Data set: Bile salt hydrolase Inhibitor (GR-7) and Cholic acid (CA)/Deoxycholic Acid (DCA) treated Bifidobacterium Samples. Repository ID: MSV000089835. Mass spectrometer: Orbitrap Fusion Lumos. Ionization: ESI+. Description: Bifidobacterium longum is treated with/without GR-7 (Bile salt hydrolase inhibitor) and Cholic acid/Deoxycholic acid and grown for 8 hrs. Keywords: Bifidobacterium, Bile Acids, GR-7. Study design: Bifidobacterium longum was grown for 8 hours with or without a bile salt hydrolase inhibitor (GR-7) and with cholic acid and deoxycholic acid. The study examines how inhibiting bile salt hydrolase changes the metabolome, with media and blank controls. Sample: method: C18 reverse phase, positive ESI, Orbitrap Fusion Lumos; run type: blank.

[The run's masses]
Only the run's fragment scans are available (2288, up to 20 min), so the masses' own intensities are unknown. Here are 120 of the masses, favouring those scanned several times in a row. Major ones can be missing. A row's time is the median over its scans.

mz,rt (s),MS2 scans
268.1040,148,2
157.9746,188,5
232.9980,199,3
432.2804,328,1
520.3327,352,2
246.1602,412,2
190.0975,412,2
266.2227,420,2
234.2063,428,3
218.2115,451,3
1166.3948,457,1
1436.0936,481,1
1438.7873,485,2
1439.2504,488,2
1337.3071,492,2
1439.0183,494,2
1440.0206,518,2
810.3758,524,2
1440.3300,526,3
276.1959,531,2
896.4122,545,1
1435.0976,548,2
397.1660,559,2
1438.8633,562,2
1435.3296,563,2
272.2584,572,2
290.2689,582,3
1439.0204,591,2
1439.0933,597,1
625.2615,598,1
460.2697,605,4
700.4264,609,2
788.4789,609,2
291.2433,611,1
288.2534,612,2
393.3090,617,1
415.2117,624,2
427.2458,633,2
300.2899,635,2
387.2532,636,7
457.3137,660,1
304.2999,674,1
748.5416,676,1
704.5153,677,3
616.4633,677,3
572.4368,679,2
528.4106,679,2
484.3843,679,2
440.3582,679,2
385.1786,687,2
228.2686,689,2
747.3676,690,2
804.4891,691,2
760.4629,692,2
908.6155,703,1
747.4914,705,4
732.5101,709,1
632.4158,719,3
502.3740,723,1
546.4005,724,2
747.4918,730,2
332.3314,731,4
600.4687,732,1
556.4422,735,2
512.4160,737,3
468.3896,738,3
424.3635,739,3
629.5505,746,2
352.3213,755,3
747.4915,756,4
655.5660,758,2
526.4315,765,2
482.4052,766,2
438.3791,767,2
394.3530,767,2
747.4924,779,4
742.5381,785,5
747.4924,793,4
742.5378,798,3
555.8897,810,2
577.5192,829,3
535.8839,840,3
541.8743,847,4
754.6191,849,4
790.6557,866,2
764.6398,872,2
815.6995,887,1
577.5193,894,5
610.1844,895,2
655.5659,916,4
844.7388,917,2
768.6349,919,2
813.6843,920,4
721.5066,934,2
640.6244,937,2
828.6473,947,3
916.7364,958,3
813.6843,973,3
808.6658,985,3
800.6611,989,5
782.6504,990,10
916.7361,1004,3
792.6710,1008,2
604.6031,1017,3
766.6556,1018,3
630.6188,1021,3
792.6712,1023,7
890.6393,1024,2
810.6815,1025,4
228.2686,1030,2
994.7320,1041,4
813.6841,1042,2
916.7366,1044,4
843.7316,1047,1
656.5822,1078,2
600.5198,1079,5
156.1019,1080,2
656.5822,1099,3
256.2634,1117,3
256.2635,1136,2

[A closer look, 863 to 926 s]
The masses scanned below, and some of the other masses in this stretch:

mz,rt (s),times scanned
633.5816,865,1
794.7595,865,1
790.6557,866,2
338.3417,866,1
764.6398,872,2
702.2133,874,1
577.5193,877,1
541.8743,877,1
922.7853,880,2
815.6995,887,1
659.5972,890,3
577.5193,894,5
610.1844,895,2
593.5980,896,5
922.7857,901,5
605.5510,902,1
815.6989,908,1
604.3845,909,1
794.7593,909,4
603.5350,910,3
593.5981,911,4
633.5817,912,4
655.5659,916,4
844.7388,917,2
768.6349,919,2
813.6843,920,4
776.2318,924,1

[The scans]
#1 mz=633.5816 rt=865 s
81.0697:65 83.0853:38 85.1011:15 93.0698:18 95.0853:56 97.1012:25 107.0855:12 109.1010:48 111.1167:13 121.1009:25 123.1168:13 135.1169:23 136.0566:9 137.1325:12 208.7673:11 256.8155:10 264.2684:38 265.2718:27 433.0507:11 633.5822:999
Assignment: Fragments: 109.1010 C8H13+, 95.0853 C7H11+, 83.0853 C6H11+, 81.0697 C6H9+. Likely formula C41H78O5 ([M+H-H2O]+, ion C41H77O4+). Class: Glycerolipids.

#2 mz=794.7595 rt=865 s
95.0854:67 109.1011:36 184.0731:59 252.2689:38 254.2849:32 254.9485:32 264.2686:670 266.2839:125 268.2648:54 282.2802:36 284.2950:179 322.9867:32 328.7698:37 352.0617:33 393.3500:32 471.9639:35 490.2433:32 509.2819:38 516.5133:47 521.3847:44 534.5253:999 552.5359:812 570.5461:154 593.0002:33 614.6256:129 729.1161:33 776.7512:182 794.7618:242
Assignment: Fragments: 552.5359 C35H70NO3+, 534.5253 C35H68NO2+, 284.2950 C18H38NO+, 264.2686 C18H34N+. [M+H]+ of C50H99NO5; a weak lead is CCCCCCCCCCCCCCCC(O)C(CO)NC(=O)CC(CCCCCCCCCCCCCC)OC(=O)CCCCCCCCCCCCCC or something close to it.

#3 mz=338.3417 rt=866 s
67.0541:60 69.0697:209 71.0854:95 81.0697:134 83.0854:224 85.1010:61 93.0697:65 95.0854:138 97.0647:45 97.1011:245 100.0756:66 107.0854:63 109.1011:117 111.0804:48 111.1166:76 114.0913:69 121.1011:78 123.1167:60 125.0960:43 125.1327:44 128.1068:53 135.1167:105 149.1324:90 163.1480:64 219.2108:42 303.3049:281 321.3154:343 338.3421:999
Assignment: Fragment formulas: 321.3154 C22H41O+, 303.3049 C22H39+, 97.1011 C7H13+. [M+H]+ of FA 22:1 amide, C22H43NO; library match, given at the level the spectrum supports. Class: fatty acid amide.

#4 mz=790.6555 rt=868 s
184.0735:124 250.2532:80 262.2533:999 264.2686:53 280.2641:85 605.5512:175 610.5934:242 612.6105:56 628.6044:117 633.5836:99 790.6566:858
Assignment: Assigned ions: 605.5512 C39H73O4+, 262.2533 C18H32N+. Tentatively the lipid HexCer 42:3;O2 (C48H89NO8, [M+H-H2O]+).

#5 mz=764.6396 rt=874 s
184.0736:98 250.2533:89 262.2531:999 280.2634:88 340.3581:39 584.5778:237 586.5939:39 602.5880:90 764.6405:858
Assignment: Fragment formulas: 602.5880 C40H76NO2+, 262.2531 C18H32N+. Tentatively the lipid HexCer 40:2;O2 (C46H87NO8, [M+H-H2O]+).

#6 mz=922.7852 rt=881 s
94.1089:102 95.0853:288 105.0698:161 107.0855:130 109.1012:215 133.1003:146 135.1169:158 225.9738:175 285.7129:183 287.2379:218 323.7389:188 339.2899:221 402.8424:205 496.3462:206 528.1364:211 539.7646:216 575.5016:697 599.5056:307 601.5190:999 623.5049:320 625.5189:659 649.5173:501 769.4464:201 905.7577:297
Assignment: Assigned product ions: 601.5190 C39H69O4+, 575.5016 C37H67O4+. [M+NH4]+ of TG 56:7, C59H100O6 (rule-based lipid annotation).

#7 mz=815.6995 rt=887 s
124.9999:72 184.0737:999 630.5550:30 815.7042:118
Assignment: Assigned product ions: 184.0737 C5H15NO4P+, 124.9999 C2H6O4P+. Level 3: SM 42:1;O2 | C47H95N2O6P | [M+H]+. Sum composition; the individual chains are not resolved.

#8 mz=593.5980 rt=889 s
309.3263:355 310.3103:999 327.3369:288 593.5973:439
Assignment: Peaks explained: 327.3369 C20H43N2O+, 310.3103 C20H40NO+, 309.3263 C20H41N2+. [M+H]+ of C38H76N2O2; a weak lead is CCCCCCCCCCCCCCCCCC(=O)NCCNC(=O)CCCCCCCCCCCCCCCCC or something close to it.

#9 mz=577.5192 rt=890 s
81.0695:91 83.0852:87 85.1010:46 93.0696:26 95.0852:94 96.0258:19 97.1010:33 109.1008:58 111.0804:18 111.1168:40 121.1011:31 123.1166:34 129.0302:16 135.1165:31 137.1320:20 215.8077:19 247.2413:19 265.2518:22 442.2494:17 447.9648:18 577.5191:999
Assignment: Fragment formulas: 95.0852 C7H11+, 83.0852 C6H11+, 81.0695 C6H9+. Composition C37H69O4+; not identified further. Class: Glycerolipids.

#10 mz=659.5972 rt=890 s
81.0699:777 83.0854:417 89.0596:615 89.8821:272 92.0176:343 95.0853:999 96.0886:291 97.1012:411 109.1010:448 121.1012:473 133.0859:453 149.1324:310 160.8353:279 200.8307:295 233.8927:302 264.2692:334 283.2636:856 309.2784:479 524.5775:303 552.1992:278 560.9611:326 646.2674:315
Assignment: Fragments: 309.2784 C20H37O2+, 283.2636 C18H35O2+, 121.1012 C9H13+, 109.1010 C8H13+, 95.0853 C7H11+, 81.0699 C6H9+. Composition C43H79O4+; not identified further.

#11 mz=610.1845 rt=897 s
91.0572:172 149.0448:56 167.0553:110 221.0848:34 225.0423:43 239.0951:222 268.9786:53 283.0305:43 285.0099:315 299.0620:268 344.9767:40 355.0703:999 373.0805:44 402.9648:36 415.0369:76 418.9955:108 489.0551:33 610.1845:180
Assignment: Likely siloxane background ion.

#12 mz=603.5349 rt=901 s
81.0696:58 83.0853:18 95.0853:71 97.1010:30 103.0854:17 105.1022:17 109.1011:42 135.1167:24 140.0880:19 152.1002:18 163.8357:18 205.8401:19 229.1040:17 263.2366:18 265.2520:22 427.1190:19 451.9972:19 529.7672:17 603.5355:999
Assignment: Fragment formulas: 265.2520 C18H33O+, 135.1167 C10H15+, 109.1011 C8H13+, 97.1010 C7H13+, 95.0853 C7H11+, 81.0696 C6H9+. Composition C39H71O4+; not identified further. Class: Glycerolipids.

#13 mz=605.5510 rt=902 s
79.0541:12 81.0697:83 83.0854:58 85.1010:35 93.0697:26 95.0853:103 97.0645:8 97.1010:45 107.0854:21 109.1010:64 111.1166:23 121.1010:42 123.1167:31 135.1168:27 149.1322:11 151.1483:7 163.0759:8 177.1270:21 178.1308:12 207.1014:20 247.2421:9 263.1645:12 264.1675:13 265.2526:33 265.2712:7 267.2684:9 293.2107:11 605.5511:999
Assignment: Assigned product ions: 95.0853 C7H11+, 81.0697 C6H9+. Likely formula C39H74O5 ([M+H-H2O]+, ion C39H73O4+). Class: Glycerolipids.

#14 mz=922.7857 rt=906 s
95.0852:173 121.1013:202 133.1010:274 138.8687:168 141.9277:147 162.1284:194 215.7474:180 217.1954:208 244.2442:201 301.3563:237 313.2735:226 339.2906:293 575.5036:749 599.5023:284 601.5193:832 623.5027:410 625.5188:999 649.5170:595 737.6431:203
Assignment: Assigned ions: 625.5188 C41H69O4+, 601.5193 C39H69O4+. Lipid: TG 56:7 (C59H100O6, [M+NH4]+).

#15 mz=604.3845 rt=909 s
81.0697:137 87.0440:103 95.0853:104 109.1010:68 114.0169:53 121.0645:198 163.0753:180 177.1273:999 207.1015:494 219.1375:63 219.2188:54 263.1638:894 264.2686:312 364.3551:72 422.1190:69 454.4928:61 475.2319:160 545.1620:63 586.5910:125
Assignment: Fragments: 263.1638 C16H23O3+, 207.1015 C12H15O3+, 177.1273 C12H17O+. Composition C34H54NO8+; not identified further. Class: Benzene and substituted derivatives.

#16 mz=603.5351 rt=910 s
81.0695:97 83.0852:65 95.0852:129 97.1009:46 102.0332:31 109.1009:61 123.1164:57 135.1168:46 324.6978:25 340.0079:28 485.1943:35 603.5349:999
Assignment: Peaks explained: 109.1009 C8H13+, 95.0852 C7H11+, 83.0852 C6H11+, 81.0695 C6H9+. Composition C39H71O4+; not identified further. Class: Glycerolipids.

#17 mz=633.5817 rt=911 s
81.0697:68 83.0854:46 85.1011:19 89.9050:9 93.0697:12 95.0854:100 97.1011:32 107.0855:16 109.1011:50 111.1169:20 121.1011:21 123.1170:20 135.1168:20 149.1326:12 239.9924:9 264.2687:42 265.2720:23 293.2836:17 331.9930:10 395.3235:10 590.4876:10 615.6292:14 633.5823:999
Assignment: Assigned ions: 121.1011 C9H13+, 109.1011 C8H13+, 97.1011 C7H13+, 95.0854 C7H11+, 83.0854 C6H11+, 81.0697 C6H9+. Likely formula C41H78O5 ([M+H-H2O]+, ion C41H77O4+). Class: Glycerolipids.

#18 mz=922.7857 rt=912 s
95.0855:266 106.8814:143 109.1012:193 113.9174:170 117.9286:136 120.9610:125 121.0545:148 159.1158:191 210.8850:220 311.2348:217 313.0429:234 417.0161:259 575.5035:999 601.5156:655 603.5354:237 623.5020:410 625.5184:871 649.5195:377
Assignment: [M+NH4]+ of TG 56:7, C59H100O6 (rule-based lipid annotation).

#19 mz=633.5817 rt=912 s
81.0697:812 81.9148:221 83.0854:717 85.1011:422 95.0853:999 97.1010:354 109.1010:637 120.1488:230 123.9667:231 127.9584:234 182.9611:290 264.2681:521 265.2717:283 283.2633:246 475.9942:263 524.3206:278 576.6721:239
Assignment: Fragment formulas: 109.1010 C8H13+, 95.0853 C7H11+, 83.0854 C6H11+, 81.0697 C6H9+. Composition C41H77O4+; not identified further. Class: Glycerolipids.

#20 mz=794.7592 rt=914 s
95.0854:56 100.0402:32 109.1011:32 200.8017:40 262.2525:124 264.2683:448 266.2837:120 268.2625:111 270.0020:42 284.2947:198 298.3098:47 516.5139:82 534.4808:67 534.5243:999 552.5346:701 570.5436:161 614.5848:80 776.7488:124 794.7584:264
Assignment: [M+H]+ of C50H99NO5; a weak lead is CCCCCCCCCCCCCCCC(O)C(CO)NC(=O)CC(CCCCCCCCCCCCCC)OC(=O)CCCCCCCCCCCCCC or something close to it.

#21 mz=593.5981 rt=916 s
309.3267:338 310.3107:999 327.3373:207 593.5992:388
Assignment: Fragment formulas: 327.3373 C20H43N2O+, 310.3107 C20H40NO+, 309.3267 C20H41N2+. [M+H]+ of C38H76N2O2; a weak lead is CCCCCCCCCCCCCCCCCC(=O)NCCNC(=O)CCCCCCCCCCCCCCCCC or something close to it. Class: Fatty Acyls.

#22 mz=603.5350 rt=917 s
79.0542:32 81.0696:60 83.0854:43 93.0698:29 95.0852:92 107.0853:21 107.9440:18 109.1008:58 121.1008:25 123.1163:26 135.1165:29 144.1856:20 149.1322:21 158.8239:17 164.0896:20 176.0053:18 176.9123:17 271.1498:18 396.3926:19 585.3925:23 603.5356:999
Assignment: Fragment formulas: 95.0852 C7H11+, 81.0696 C6H9+. Likely formula C39H72O5 ([M+H-H2O]+, ion C39H71O4+). Class: Glycerolipids.

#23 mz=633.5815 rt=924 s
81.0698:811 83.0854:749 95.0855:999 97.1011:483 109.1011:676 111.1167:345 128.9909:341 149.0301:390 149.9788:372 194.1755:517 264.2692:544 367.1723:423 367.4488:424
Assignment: Peaks explained: 111.1167 C8H15+, 109.1011 C8H13+, 97.1011 C7H13+, 95.0855 C7H11+, 83.0854 C6H11+, 81.0698 C6H9+. Composition C41H77O4+; not identified further. Class: Glycerolipids.

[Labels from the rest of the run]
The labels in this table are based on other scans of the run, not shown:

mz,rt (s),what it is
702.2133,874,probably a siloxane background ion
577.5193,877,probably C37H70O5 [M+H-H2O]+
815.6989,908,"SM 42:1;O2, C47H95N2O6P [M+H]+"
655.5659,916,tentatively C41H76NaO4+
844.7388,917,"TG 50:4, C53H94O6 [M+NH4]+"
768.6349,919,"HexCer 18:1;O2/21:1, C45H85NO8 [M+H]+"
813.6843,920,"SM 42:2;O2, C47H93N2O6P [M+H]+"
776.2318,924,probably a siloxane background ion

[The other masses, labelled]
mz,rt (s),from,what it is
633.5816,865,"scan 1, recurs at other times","probably C41H78O5 [M+H-H2O]+ (perhaps background, or a peak's tail)"
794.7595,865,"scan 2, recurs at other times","tentatively CCCCCCCCCCCCCCCC(O)C(CO)NC(=O)CC(CCCCCCCCCCCCCC)OC(=O)CCCCCCCCCCCCCC or an isomer, C50H99NO5 [M+H]+ (perhaps background, or a peak's tail)"
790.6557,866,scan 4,"tentatively HexCer 42:3;O2, C48H89NO8 [M+H-H2O]+"
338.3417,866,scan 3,"putatively FA 22:1 amide, C22H43NO [M+H]+, usually a lab contaminant"
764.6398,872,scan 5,"tentatively HexCer 40:2;O2, C46H87NO8 [M+H-H2O]+"
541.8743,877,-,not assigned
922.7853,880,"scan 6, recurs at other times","TG 56:7, C59H100O6 [M+NH4]+ (perhaps background, or a peak's tail)"
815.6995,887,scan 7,"SM 42:1;O2, C47H95N2O6P [M+H]+"
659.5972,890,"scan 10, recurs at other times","C43H79O4+ (perhaps background, or a peak's tail)"
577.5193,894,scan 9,C37H69O4+
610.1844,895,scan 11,probably a siloxane background ion
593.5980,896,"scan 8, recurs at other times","tentatively CCCCCCCCCCCCCCCCCC(=O)NCCNC(=O)CCCCCCCCCCCCCCCCC or an isomer, C38H76N2O2 [M+H]+, usually a lab contaminant (perhaps background, or a peak's tail)"
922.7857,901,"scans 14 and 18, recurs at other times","TG 56:7, C59H100O6 [M+NH4]+ (perhaps background, or a peak's tail)"
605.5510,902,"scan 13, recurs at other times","probably C39H74O5 [M+H-H2O]+ (perhaps background, or a peak's tail)"
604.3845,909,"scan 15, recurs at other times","C34H54NO8+ (perhaps background, or a peak's tail)"
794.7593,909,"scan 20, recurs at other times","tentatively CCCCCCCCCCCCCCCC(O)C(CO)NC(=O)CC(CCCCCCCCCCCCCC)OC(=O)CCCCCCCCCCCCCC or an isomer, C50H99NO5 [M+H]+ (perhaps background, or a peak's tail)"
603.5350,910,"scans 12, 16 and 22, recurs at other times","probably C39H72O5 [M+H-H2O]+ (perhaps background, or a peak's tail)"
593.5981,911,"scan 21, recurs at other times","tentatively CCCCCCCCCCCCCCCCCC(=O)NCCNC(=O)CCCCCCCCCCCCCCCCC or an isomer, C38H76N2O2 [M+H]+, usually a lab contaminant (perhaps background, or a peak's tail)"
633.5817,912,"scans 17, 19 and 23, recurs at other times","probably C41H78O5 [M+H-H2O]+ (perhaps background, or a peak's tail)"